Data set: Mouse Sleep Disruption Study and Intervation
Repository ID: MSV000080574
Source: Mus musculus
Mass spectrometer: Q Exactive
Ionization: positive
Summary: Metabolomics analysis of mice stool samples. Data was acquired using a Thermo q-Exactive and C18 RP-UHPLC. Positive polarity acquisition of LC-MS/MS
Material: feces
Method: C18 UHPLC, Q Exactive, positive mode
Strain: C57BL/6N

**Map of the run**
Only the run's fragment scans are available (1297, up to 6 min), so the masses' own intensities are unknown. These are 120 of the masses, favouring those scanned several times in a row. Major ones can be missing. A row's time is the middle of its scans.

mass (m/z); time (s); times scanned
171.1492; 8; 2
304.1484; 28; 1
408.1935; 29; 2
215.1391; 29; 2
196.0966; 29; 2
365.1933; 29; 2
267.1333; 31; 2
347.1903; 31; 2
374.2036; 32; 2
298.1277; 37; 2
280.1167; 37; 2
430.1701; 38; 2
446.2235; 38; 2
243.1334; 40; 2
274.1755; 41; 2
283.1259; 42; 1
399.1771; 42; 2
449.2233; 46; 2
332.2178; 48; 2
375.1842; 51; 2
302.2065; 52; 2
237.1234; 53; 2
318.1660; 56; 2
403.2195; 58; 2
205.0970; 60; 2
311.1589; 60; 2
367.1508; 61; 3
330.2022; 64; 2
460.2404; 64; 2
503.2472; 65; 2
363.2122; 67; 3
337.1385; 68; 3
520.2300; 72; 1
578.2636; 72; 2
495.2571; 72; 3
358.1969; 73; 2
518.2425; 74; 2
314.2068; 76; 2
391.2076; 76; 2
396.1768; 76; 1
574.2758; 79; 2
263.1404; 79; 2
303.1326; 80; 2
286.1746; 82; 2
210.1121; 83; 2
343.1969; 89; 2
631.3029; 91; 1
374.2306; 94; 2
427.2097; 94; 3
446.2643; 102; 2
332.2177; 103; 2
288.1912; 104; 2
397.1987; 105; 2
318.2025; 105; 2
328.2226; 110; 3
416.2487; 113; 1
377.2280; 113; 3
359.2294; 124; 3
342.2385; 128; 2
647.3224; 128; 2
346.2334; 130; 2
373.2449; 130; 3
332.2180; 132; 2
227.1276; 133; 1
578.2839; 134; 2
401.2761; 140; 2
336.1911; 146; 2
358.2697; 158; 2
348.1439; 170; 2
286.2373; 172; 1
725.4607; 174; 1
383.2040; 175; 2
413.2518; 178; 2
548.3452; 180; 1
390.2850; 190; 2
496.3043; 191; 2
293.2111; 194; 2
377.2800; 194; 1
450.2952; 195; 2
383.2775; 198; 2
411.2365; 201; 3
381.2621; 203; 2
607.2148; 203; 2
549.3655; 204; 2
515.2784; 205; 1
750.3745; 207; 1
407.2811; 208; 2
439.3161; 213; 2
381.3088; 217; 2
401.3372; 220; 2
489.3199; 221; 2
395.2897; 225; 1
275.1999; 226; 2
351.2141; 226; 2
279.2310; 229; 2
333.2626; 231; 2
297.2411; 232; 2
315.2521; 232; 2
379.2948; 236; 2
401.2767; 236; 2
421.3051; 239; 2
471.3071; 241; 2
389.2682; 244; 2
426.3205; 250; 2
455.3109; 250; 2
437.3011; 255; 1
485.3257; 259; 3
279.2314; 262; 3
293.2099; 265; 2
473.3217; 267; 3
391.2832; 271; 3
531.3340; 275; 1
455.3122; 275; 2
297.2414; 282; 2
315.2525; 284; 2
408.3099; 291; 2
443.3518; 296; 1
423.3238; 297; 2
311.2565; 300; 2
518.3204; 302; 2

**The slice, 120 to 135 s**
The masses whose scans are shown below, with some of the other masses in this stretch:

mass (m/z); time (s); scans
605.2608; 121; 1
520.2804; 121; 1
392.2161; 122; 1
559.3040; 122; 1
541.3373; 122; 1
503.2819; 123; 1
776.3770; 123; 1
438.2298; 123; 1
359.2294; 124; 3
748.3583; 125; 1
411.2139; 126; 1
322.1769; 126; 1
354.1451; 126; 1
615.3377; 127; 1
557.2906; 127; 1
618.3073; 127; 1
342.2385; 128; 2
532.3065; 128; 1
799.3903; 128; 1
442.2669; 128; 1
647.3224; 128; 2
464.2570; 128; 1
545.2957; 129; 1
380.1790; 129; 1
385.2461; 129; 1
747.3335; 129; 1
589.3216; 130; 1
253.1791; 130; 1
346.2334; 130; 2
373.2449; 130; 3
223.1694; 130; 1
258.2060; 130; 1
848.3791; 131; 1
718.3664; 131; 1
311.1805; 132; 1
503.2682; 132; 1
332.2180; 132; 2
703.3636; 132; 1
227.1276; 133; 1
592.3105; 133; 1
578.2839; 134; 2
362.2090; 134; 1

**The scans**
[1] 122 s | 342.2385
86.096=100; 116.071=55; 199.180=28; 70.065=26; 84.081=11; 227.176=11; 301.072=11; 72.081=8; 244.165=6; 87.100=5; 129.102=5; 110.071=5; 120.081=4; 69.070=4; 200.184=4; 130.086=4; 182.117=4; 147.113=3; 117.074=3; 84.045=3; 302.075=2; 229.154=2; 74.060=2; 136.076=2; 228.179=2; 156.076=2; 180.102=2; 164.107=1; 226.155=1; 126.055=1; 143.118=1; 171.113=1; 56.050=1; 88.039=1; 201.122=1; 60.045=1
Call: Tentatively Ile-Ile-Pro, CCC(C)C(N)C(=O)NC(C(=O)N1CCCC1C(=O)O)C(C)CC or a related isomer (C17H31N3O4, [M+H]+).
Ranked candidates for C17H31N3O4 [M+H]+: Ile-Ile-Pro, CCC(C)C(N)C(=O)NC(C(=O)N1CCCC1C(=O)O)C(C)CC: 0.25; Ile-Leu-Pro, CCC(C)C(N)C(=O)NC(CC(C)C)C(=O)N1CCCC1C(=O)O: 0.08; Leu-Ile-Pro, CCC(C)C(NC(=O)C(N)CC(C)C)C(=O)N1CCCC1C(=O)O: 0.05; Leu-Leu-Pro, CC(C)CC(N)C(=O)NC(CC(C)C)C(=O)N1CCCC1C(=O)O: 0.05; something else: 0.57
Peak formulas, by exact mass: 69.070 C5H9+; 70.065 C4H8N+; 72.081 C4H10N+; 84.081 C5H10N+; 86.096 C5H12N+; 110.071 C5H8N3+; 116.071 C5H10NO2+; 199.180 C11H23N2O+; 227.176 C12H23N2O2+; 244.165 C11H22N3O3+

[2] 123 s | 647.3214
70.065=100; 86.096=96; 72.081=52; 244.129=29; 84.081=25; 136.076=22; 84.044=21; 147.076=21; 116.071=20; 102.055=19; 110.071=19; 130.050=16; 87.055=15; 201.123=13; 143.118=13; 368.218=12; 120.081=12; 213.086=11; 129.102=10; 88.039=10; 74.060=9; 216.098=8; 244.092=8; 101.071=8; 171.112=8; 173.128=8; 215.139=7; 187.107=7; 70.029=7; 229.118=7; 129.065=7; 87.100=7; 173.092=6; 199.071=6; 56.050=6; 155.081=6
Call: Tentative composition C27H47N6O12+. This scan alone may not settle the call.
Peak formulas, by exact mass: 56.050 C3H6N+; 70.029 C3H4NO+; 70.065 C4H8N+; 72.081 C4H10N+; 74.060 C3H8NO+; 84.044 C4H6NO+; 84.081 C5H10N+; 86.096 C5H12N+; 87.055 C3H7N2O+; 88.039 C3H6NO2+; 101.071 C4H9N2O+; 102.055 C4H8NO2+; 110.071 C5H8N3+; 116.071 C5H10NO2+; 129.065 C5H9N2O2+; 130.050 C5H8NO3+; 136.076 C8H10NO+; 143.118 C7H15N2O+; 147.076 C5H11N2O3+; 155.081 C7H11N2O2+; 171.112 C8H15N2O2+; 173.092 C7H13N2O3+; 173.128 C8H17N2O2+; 187.107 C8H15N2O3+; 199.071 C8H11N2O4+; 201.123 C9H17N2O3+; 213.086 C9H13N2O4+; 215.139 C10H19N2O3+; 216.098 C8H14N3O4+; 244.092 C9H14N3O5+; 244.129 C10H18N3O4+; 368.218 C18H30N3O5+

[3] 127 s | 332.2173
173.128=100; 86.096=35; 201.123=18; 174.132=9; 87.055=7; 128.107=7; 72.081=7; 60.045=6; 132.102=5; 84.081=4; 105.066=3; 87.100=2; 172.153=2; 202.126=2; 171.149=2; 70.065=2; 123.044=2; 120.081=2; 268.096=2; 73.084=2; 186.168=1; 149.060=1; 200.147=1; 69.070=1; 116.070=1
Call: Ion C15H30N3O5+, likely [M+H]+ of C15H29N3O5; structure open.
Ranked candidates for C15H29N3O5 [M+H]+: Ser-Ile-Ile, CCC(C)C(NC(=O)C(NC(=O)C(N)CO)C(C)CC)C(=O)O: 0.16; Ser-Ile-Leu, CCC(C)C(NC(=O)C(N)CO)C(=O)NC(CC(C)C)C(=O)O: 0.10; Ser-Leu-Leu, CC(C)CC(NC(=O)C(CC(C)C)NC(=O)C(N)CO)C(=O)O: 0.04; Ser-Leu-Ile, CCC(C)C(NC(=O)C(CC(C)C)NC(=O)C(N)CO)C(=O)O: 0.04; something else: 0.66
Peak formulas, by exact mass: 60.045 C2H6NO+; 72.081 C4H10N+; 86.096 C5H12N+; 87.055 C3H7N2O+; 128.107 C7H14NO+; 132.102 C6H14NO2+; 173.128 C8H17N2O2+; 201.123 C9H17N2O3+

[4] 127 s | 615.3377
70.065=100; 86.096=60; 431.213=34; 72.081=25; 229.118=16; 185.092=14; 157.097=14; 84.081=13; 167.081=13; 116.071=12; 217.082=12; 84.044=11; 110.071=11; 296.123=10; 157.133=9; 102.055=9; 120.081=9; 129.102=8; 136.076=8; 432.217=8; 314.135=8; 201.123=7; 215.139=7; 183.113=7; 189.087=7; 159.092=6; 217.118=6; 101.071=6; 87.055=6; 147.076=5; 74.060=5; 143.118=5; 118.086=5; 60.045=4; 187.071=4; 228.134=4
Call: Ion C27H47N6O10+, likely [M+H]+ of C27H46N6O10; structure open. This scan alone may not settle the call.
Peak formulas, by exact mass: 60.045 C2H6NO+; 70.065 C4H8N+; 72.081 C4H10N+; 74.060 C3H8NO+; 84.044 C4H6NO+; 84.081 C5H10N+; 86.096 C5H12N+; 87.055 C3H7N2O+; 101.071 C4H9N2O+; 102.055 C4H8NO2+; 110.071 C5H8N3+; 116.071 C5H10NO2+; 118.086 C5H12NO2+; 136.076 C8H10NO+; 143.118 C7H15N2O+; 147.076 C5H11N2O3+; 157.097 C7H13N2O2+; 157.133 C8H17N2O+; 159.092 C10H11N2+; 167.081 C8H11N2O2+; 183.113 C9H15N2O2+; 185.092 C8H13N2O3+; 187.071 C7H11N2O4+; 201.123 C9H17N2O3+; 215.139 C10H19N2O3+; 217.118 C9H17N2O4+; 228.134 C10H18N3O3+; 296.123 C13H18N3O5+; 314.135 C13H20N3O6+; 431.213 C18H31N4O8+

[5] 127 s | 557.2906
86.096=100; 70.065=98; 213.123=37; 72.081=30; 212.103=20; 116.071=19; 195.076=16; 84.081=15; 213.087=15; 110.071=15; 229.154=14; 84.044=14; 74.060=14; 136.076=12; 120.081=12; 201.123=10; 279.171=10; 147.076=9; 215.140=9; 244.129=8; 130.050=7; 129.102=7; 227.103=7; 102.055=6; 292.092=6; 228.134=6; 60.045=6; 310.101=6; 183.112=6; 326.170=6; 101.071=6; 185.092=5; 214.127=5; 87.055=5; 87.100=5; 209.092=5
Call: Ion C24H41N6O9+, likely [M+H]+ of C24H40N6O9; structure open.
Peak formulas, by exact mass: 60.045 C2H6NO+; 70.065 C4H8N+; 72.081 C4H10N+; 74.060 C3H8NO+; 84.044 C4H6NO+; 84.081 C5H10N+; 86.096 C5H12N+; 87.055 C3H7N2O+; 101.071 C4H9N2O+; 102.055 C4H8NO2+; 110.071 C5H8N3+; 116.071 C5H10NO2+; 130.050 C5H8NO3+; 136.076 C8H10NO+; 147.076 C5H11N2O3+; 183.112 C9H15N2O2+; 185.092 C8H13N2O3+; 195.076 C9H11N2O3+; 201.123 C9H17N2O3+; 209.092 C10H13N2O3+; 212.103 C9H14N3O3+; 213.123 C10H17N2O3+; 215.140 C10H19N2O3+; 228.134 C10H18N3O3+; 229.154 C11H21N2O3+; 244.129 C10H18N3O4+; 279.171 C15H23N2O3+; 292.092 C13H14N3O5+; 326.170 C15H24N3O5+

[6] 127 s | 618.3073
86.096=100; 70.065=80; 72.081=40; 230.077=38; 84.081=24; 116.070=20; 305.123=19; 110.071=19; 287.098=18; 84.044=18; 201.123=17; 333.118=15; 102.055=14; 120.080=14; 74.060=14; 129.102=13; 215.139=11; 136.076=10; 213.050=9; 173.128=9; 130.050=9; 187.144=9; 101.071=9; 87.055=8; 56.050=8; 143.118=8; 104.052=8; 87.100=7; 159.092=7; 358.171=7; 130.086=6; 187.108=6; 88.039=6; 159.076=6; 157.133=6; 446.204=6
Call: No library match. No confident formula. Fragments with one fitting formula: 159.092 C10H11N2+, 130.050 C5H8NO3+, 116.070 C5H10NO2+, 102.055 C4H8NO2+, 101.071 C4H9N2O+, 88.039 C3H6NO2+, 87.055 C3H7N2O+, 86.096 C5H12N+, 84.081 C5H10N+, 84.044 C4H6NO+, 74.060 C3H8NO+, 72.081 C4H10N+, 70.065 C4H8N+, 56.050 C3H6N+. Possible markers: 86.096 (leucine or isoleucine immonium), 84.081 (lysine or pipecolate immonium), 84.044 (glutamate or glutamine fragment).

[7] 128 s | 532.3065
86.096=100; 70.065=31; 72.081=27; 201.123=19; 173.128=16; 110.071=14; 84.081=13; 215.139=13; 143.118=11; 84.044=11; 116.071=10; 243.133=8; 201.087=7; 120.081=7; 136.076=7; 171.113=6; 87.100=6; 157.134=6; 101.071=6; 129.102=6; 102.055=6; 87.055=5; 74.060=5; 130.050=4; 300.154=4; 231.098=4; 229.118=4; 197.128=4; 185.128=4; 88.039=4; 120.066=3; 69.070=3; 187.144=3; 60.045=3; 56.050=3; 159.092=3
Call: Tentative composition C25H43N5NaO6+. This scan alone may not settle the call.
Peak formulas, by exact mass: 70.065 C4H8N+; 72.081 C4H10N+; 74.060 C3H8NO+; 84.044 C4H6NO+; 84.081 C5H10N+; 86.096 C5H12N+; 87.055 C3H7N2O+; 101.071 C4H9N2O+; 102.055 C4H8NO2+; 110.071 C5H8N3+; 116.071 C5H10NO2+; 136.076 C8H10NO+; 143.118 C7H15N2O+; 157.134 C8H17N2O+; 171.113 C8H15N2O2+; 173.128 C8H17N2O2+; 201.087 C8H13N2O4+; 201.123 C9H17N2O3+; 215.139 C10H19N2O3+; 243.133 C11H19N2O4+

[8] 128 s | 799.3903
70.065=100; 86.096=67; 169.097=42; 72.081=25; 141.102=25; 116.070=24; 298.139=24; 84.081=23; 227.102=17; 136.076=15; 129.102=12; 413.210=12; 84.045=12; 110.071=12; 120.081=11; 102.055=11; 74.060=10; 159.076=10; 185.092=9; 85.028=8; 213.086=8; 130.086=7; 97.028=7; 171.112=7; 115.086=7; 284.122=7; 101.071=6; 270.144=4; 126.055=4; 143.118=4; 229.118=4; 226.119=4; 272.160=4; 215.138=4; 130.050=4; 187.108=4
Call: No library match. No confident formula. Fragments with one fitting formula: 159.076 C6H11N2O3+, 116.070 C5H10NO2+, 115.086 C5H11N2O+, 110.071 C5H8N3+, 102.055 C4H8NO2+, 101.071 C4H9N2O+, 86.096 C5H12N+, 85.028 C4H5O2+, 84.081 C5H10N+, 84.045 C4H6NO+, 74.060 C3H8NO+, 72.081 C4H10N+, 70.065 C4H8N+. Possible markers: 86.096 (leucine or isoleucine immonium), 84.081 (lysine or pipecolate immonium), 70.065 (proline immonium).

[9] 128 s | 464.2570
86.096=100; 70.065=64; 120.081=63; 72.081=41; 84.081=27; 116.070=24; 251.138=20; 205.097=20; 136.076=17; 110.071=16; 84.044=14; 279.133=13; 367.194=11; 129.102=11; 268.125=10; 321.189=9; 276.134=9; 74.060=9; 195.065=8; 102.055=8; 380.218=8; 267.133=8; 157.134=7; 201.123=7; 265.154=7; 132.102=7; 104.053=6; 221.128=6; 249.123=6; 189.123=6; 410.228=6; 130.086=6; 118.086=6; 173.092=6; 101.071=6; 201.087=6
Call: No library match. Formula candidates: C24H38N3O4S+ 0.14. Fragments with one fitting formula: 118.086 C5H12NO2+, 116.070 C5H10NO2+, 102.055 C4H8NO2+, 101.071 C4H9N2O+, 86.096 C5H12N+, 84.081 C5H10N+, 84.044 C4H6NO+, 74.060 C3H8NO+, 72.081 C4H10N+, 70.065 C4H8N+. Possible markers: 86.096 (leucine or isoleucine immonium), 84.081 (lysine or pipecolate immonium), 70.065 (proline immonium).

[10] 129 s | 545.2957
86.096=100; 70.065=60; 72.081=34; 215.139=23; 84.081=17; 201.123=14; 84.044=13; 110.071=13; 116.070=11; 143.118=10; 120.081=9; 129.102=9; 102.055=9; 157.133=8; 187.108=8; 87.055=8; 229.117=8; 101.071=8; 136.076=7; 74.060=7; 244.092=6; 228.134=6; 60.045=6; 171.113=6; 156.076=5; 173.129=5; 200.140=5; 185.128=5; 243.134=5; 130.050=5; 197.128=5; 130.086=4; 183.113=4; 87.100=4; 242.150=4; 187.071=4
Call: Ion C23H41N6O9+, likely [M+H]+ of C23H40N6O9; structure open. This scan alone may not settle the call.
Peak formulas, by exact mass: 60.045 C2H6NO+; 70.065 C4H8N+; 72.081 C4H10N+; 74.060 C3H8NO+; 84.044 C4H6NO+; 84.081 C5H10N+; 86.096 C5H12N+; 87.055 C3H7N2O+; 101.071 C4H9N2O+; 102.055 C4H8NO2+; 110.071 C5H8N3+; 116.070 C5H10NO2+; 130.050 C5H8NO3+; 130.086 C6H12NO2+; 136.076 C8H10NO+; 143.118 C7H15N2O+; 156.076 C6H10N3O2+; 157.133 C8H17N2O+; 171.113 C8H15N2O2+; 173.129 C8H17N2O2+; 183.113 C9H15N2O2+; 185.128 C9H17N2O2+; 187.108 C8H15N2O3+; 197.128 C10H17N2O2+; 200.140 C9H18N3O2+; 201.123 C9H17N2O3+; 215.139 C10H19N2O3+; 228.134 C10H18N3O3+; 229.117 C10H17N2O4+; 244.092 C9H14N3O5+

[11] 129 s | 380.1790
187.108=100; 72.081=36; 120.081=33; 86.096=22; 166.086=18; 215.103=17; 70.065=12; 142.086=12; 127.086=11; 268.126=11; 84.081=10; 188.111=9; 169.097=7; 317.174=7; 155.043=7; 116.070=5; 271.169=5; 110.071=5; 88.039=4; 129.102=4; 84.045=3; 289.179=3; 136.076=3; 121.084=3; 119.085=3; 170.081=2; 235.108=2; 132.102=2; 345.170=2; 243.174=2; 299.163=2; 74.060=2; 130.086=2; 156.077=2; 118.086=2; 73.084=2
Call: Tentatively Asp-Val-Phe, CC(C)C(NC(=O)C(N)CC(=O)O)C(=O)NC(Cc1ccccc1)C(=O)O or a related isomer (C18H25N3O6, [M+H]+).
Peak formulas, by exact mass: 70.065 C4H8N+; 72.081 C4H10N+; 84.081 C5H10N+; 86.096 C5H12N+; 88.039 C3H6NO2+; 110.071 C5H8N3+; 116.070 C5H10NO2+; 127.086 C6H11N2O+; 142.086 C7H12NO2+; 166.086 C9H12NO2+; 169.097 C8H13N2O2+; 187.108 C8H15N2O3+; 215.103 C9H15N2O4+

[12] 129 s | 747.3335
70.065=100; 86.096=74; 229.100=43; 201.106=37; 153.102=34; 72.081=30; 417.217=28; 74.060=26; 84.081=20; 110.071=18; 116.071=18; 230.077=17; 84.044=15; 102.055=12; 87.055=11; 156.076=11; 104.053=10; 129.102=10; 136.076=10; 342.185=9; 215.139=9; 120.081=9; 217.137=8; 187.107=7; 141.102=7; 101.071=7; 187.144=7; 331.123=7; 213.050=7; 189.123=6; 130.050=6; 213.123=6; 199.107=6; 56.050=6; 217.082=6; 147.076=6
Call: Level 4: C29H55N4O16S+.
Peak formulas, by exact mass: 56.050 C3H6N+; 70.065 C4H8N+; 72.081 C4H10N+; 74.060 C3H8NO+; 84.044 C4H6NO+; 84.081 C5H10N+; 86.096 C5H12N+; 87.055 C3H7N2O+; 101.071 C4H9N2O+; 102.055 C4H8NO2+; 104.053 C4H10NS+; 110.071 C5H8N3+; 116.071 C5H10NO2+; 130.050 C5H8NO3+; 136.076 C8H10NO+; 141.102 C7H13N2O+; 147.076 C5H11N2O3+; 153.102 C8H13N2O+; 156.076 C6H10N3O2+; 187.107 C8H15N2O3+; 187.144 C9H19N2O2+; 189.123 C8H17N2O3+; 199.107 C9H15N2O3+; 201.106 C9H17N2OS+; 213.050 C8H9N2O5+; 213.123 C10H17N2O3+; 215.139 C10H19N2O3+; 217.082 C8H13N2O5+; 217.137 C10H21N2OS+; 230.077 C8H12N3O5+

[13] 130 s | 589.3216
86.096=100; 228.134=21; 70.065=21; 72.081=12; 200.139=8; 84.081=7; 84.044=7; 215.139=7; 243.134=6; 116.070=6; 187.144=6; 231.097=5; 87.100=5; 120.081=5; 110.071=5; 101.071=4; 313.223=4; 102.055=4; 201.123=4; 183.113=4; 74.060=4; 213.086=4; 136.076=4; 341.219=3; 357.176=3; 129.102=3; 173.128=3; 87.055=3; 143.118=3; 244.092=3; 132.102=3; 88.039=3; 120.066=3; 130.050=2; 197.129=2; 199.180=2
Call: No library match. No confident formula. Fragments with one fitting formula: 116.070 C5H10NO2+, 86.096 C5H12N+, 84.081 C5H10N+, 84.044 C4H6NO+, 72.081 C4H10N+, 70.065 C4H8N+. Possible markers: 86.096 (leucine or isoleucine immonium), 70.065 (proline immonium).

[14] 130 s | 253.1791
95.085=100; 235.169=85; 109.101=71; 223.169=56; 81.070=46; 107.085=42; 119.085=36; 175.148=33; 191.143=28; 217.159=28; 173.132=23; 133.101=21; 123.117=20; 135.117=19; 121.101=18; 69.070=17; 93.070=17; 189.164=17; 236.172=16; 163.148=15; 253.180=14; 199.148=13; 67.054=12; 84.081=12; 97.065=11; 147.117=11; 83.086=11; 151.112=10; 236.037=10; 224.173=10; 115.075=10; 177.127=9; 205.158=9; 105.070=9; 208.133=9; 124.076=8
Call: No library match. No confident formula. Precursor loses H2O to 235.169, CH2O to 223.169, 2 H2O to 217.159, CH2O2 + H2O to 189.164. Fragments with one fitting formula: 163.148 C12H19+, 147.117 C11H15+, 135.117 C10H15+, 133.101 C10H13+, 123.117 C9H15+, 121.101 C9H13+, 119.085 C9H11+, 109.101 C8H13+, 107.085 C8H11+, 105.070 C8H9+, 95.085 C7H11+, 93.070 C7H9+, 83.086 C6H11+, 81.070 C6H9+, 69.070 C5H9+, 67.054 C5H7+.

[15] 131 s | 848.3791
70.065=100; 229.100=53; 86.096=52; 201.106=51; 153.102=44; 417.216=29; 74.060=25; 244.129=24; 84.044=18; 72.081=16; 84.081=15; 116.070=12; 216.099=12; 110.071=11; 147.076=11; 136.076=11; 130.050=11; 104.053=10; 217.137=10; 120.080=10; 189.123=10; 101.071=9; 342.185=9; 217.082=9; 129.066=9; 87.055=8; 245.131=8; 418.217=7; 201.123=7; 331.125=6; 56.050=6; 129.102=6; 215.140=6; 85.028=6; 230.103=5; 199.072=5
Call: Tentative composition C34H58N9O14S+.
Peak formulas, by exact mass: 56.050 C3H6N+; 70.065 C4H8N+; 72.081 C4H10N+; 74.060 C3H8NO+; 84.044 C4H6NO+; 84.081 C5H10N+; 85.028 C4H5O2+; 86.096 C5H12N+; 87.055 C3H7N2O+; 101.071 C4H9N2O+; 104.053 C4H10NS+; 110.071 C5H8N3+; 116.070 C5H10NO2+; 129.066 C5H9N2O2+; 130.050 C5H8NO3+; 136.076 C8H10NO+; 147.076 C5H11N2O3+; 153.102 C8H13N2O+; 189.123 C8H17N2O3+; 201.123 C9H17N2O3+; 215.140 C10H19N2O3+; 217.137 C10H21N2OS+

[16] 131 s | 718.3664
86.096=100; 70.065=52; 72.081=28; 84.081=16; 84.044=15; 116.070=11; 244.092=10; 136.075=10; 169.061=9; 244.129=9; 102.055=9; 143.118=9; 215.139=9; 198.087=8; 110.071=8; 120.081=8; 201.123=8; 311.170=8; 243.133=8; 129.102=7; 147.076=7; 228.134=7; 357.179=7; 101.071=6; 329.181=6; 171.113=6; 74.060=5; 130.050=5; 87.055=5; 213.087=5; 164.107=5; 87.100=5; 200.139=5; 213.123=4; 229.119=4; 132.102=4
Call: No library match. No confident formula. Fragments with one fitting formula: 147.076 C5H11N2O3+, 130.050 C5H8NO3+, 116.070 C5H10NO2+, 102.055 C4H8NO2+, 101.071 C4H9N2O+, 87.055 C3H7N2O+, 86.096 C5H12N+, 84.081 C5H10N+, 84.044 C4H6NO+, 74.060 C3H8NO+, 72.081 C4H10N+, 70.065 C4H8N+. Possible markers: 86.096 (leucine or isoleucine immonium), 84.081 (lysine or pipecolate immonium), 70.065 (proline immonium).

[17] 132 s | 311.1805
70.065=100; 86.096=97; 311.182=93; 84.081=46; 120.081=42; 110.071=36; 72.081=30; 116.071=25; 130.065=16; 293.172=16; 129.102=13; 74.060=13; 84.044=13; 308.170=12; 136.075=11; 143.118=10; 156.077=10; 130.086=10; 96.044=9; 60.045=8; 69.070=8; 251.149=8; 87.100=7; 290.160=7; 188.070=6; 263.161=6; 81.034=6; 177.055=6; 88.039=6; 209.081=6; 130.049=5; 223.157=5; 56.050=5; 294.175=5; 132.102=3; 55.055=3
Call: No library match. Formula candidates: C12H27N2O7+ 0.31. Fragments with one fitting formula: 116.071 C5H10NO2+, 88.039 C3H6NO2+, 86.096 C5H12N+, 84.081 C5H10N+, 84.044 C4H6NO+, 74.060 C3H8NO+, 72.081 C4H10N+, 70.065 C4H8N+, 69.070 C5H9+, 60.045 C2H6NO+. Possible markers: 86.096 (leucine or isoleucine immonium), 84.081 (lysine or pipecolate immonium), 70.065 (proline immonium).

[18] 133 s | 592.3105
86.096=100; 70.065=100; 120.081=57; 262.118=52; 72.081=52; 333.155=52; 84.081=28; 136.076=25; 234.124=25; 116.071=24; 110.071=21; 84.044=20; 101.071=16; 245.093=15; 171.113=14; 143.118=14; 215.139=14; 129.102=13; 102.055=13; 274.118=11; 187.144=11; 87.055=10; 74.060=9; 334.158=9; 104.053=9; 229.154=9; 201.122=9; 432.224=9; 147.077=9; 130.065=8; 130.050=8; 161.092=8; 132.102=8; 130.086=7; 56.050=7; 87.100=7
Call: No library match. No confident formula. Fragments with one fitting formula: 161.092 C6H13N2O3+, 130.065 C9H8N+, 130.050 C5H8NO3+, 116.071 C5H10NO2+, 102.055 C4H8NO2+, 101.071 C4H9N2O+, 87.055 C3H7N2O+, 86.096 C5H12N+, 84.081 C5H10N+, 84.044 C4H6NO+, 74.060 C3H8NO+, 72.081 C4H10N+, 70.065 C4H8N+, 56.050 C3H6N+. Possible markers: 86.096 (leucine or isoleucine immonium), 84.081 (lysine or pipecolate immonium), 84.044 (glutamate or glutamine fragment).

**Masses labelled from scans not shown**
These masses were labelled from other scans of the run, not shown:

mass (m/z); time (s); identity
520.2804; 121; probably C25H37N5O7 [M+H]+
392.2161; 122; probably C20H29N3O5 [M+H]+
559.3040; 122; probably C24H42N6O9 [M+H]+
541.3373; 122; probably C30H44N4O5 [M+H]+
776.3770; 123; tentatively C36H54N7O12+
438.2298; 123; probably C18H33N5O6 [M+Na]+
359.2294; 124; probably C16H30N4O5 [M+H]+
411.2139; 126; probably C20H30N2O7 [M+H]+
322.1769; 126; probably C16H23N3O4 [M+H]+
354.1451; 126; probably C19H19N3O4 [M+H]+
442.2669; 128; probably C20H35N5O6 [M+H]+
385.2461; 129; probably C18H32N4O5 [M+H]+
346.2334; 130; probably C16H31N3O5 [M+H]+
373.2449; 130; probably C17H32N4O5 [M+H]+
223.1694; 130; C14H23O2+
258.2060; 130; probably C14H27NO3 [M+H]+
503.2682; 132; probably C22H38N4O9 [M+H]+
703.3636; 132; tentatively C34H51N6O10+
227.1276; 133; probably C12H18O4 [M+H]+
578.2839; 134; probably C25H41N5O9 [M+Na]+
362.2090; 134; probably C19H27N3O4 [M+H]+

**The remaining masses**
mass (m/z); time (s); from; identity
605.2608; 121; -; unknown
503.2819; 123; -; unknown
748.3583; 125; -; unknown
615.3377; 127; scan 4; probably C27H46N6O10 [M+H]+
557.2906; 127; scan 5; probably C24H40N6O9 [M+H]+
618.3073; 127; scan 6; unknown
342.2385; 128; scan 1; tentatively Ile-Ile-Pro or an isomer, C17H31N3O4 [M+H]+
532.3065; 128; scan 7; tentatively C25H43N5NaO6+
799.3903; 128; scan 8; unknown
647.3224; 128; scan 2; tentatively C27H47N6O12+
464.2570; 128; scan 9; unknown
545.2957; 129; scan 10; probably C23H40N6O9 [M+H]+
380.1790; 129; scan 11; tentatively Asp-Val-Phe or an isomer, C18H25N3O6 [M+H]+
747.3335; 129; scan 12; C29H55N4O16S+
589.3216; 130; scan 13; unknown
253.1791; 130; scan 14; unknown
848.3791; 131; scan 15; tentatively C34H58N9O14S+
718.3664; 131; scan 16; unknown
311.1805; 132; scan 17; unknown
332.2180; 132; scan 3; probably C15H29N3O5 [M+H]+
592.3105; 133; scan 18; unknown